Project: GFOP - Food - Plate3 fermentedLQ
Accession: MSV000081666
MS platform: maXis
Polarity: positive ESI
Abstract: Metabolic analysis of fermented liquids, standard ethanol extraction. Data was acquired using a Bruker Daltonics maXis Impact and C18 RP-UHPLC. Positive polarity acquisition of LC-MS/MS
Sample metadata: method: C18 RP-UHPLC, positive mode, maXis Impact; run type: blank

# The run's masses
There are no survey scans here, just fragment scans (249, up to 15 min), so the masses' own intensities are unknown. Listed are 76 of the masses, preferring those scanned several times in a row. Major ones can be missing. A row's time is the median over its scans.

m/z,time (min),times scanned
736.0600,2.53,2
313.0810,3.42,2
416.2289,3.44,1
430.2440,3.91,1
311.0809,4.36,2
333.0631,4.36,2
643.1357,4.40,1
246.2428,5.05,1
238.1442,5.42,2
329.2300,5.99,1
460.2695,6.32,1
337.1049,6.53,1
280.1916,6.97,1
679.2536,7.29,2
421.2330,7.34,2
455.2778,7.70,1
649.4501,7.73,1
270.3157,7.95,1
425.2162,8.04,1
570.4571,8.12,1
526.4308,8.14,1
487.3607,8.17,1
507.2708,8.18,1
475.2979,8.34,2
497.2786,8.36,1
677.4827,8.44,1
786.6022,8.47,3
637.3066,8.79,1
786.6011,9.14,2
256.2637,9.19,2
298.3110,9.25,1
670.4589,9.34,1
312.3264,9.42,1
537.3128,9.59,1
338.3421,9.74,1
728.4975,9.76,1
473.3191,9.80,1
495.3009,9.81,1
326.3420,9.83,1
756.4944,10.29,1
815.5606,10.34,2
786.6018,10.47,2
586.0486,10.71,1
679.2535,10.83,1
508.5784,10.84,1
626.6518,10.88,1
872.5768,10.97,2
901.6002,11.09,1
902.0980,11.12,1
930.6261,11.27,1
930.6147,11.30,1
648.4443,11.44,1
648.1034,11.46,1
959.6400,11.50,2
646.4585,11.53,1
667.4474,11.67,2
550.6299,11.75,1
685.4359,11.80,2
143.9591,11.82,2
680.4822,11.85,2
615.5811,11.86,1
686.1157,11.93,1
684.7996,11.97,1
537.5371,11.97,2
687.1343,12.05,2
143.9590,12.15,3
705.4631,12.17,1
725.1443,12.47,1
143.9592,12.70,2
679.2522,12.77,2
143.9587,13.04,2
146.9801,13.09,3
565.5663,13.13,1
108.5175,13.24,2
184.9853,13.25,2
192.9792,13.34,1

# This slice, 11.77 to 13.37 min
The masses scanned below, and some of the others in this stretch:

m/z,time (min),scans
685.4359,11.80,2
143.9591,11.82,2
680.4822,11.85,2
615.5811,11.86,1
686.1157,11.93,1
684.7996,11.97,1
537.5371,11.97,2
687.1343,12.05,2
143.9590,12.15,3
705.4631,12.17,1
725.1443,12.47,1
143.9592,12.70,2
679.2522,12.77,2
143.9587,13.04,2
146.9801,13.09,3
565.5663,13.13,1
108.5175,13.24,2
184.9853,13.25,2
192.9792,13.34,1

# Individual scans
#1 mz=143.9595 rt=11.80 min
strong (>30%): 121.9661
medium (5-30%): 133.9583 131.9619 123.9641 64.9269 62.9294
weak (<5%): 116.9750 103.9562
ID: Likely inorganic or metal-containing ion. Estimated probability 0.80.

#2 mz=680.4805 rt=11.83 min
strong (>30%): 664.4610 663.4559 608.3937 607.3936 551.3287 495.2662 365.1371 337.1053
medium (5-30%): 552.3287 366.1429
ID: Ion formula probably C42H67NO4P+. Estimated probability 0.86. Class: Organic phosphoric acids and derivatives. A better scan would help confirm this.
Peak formulas, by exact mass: 663.4559: C42H64O4P+; 607.3936: C38H56O4P+; 552.3287: C33H47NO4P+; 551.3287: C34H48O4P+; 495.2662: C30H40O4P+

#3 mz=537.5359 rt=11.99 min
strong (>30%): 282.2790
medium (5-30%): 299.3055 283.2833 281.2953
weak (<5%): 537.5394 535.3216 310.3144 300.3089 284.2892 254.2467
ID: Tentatively N-[2-(hexadecanoylamino)ethyl]hexadecanamide, CCCCCCCCCCCCCCCC(=O)NCCNC(=O)CCCCCCCCCCCCCCC or a related isomer (C34H68N2O2, [M+H]+). Estimated probability 0.68. Class: Fatty Acyls.
Peak formulas, by exact mass: 537.5394: C34H69N2O2+ precursor; 299.3055: C18H39N2O+; 282.2790: C18H36NO+; 281.2953: C18H37N2+

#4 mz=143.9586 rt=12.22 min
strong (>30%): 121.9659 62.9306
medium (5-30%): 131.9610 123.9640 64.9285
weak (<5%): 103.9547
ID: Likely inorganic or metal-containing ion. Estimated probability 0.80.

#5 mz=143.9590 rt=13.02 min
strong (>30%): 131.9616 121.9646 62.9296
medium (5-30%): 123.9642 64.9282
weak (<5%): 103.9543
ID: Likely inorganic or metal-containing ion. Estimated probability 0.80.

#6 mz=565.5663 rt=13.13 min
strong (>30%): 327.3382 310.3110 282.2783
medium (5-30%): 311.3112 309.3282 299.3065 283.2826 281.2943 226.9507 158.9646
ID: Tentatively N-[2-(hexadecanoylamino)ethyl]octadecanamide, CCCCCCCCCCCCCCCCCC(=O)NCCNC(=O)CCCCCCCCCCCCCCC or a related isomer (C36H72N2O2, [M+H]+). Estimated probability 0.58. Class: Fatty Acyls.
Peak formulas, by exact mass: 327.3382: C20H43N2O+; 310.3110: C20H40NO+; 309.3282: C20H41N2+; 299.3065: C18H39N2O+; 282.2783: C18H36NO+; 281.2943: C18H37N2+

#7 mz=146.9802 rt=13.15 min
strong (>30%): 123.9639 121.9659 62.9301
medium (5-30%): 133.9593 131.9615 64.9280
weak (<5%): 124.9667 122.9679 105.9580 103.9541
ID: Likely inorganic or metal-containing ion. Estimated probability 0.80.

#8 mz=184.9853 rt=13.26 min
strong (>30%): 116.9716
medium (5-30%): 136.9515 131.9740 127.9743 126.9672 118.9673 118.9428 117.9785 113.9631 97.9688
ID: Likely inorganic or metal-containing ion. Estimated probability 0.80.

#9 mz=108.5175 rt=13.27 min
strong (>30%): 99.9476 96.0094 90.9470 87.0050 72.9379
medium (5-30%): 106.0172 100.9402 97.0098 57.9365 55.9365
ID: Likely inorganic or metal-containing ion. A better scan would help confirm this. Estimated probability 0.77.

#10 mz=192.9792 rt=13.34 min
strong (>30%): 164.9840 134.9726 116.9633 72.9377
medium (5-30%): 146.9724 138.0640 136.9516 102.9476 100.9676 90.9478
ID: Likely inorganic or metal-containing ion. Estimated probability 0.80.

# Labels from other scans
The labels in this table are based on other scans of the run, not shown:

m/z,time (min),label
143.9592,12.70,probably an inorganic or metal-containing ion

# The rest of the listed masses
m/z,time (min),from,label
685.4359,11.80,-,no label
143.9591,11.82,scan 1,probably an inorganic or metal-containing ion
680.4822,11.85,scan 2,tentatively C42H67NO4P+
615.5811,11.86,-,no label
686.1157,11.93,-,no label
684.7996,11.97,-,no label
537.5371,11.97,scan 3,"tentatively N-[2-(hexadecanoylamino)ethyl]hexadecanamide or an isomer, C34H68N2O2 [M+H]+, usually a lab contaminant"
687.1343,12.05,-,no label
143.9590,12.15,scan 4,probably an inorganic or metal-containing ion
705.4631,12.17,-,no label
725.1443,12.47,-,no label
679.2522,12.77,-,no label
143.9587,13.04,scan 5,probably an inorganic or metal-containing ion
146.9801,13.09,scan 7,probably an inorganic or metal-containing ion
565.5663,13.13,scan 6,"tentatively N-[2-(hexadecanoylamino)ethyl]octadecanamide or an isomer, C36H72N2O2 [M+H]+, usually a lab contaminant"
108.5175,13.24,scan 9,probably an inorganic or metal-containing ion
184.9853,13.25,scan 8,probably an inorganic or metal-containing ion
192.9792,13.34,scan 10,probably an inorganic or metal-containing ion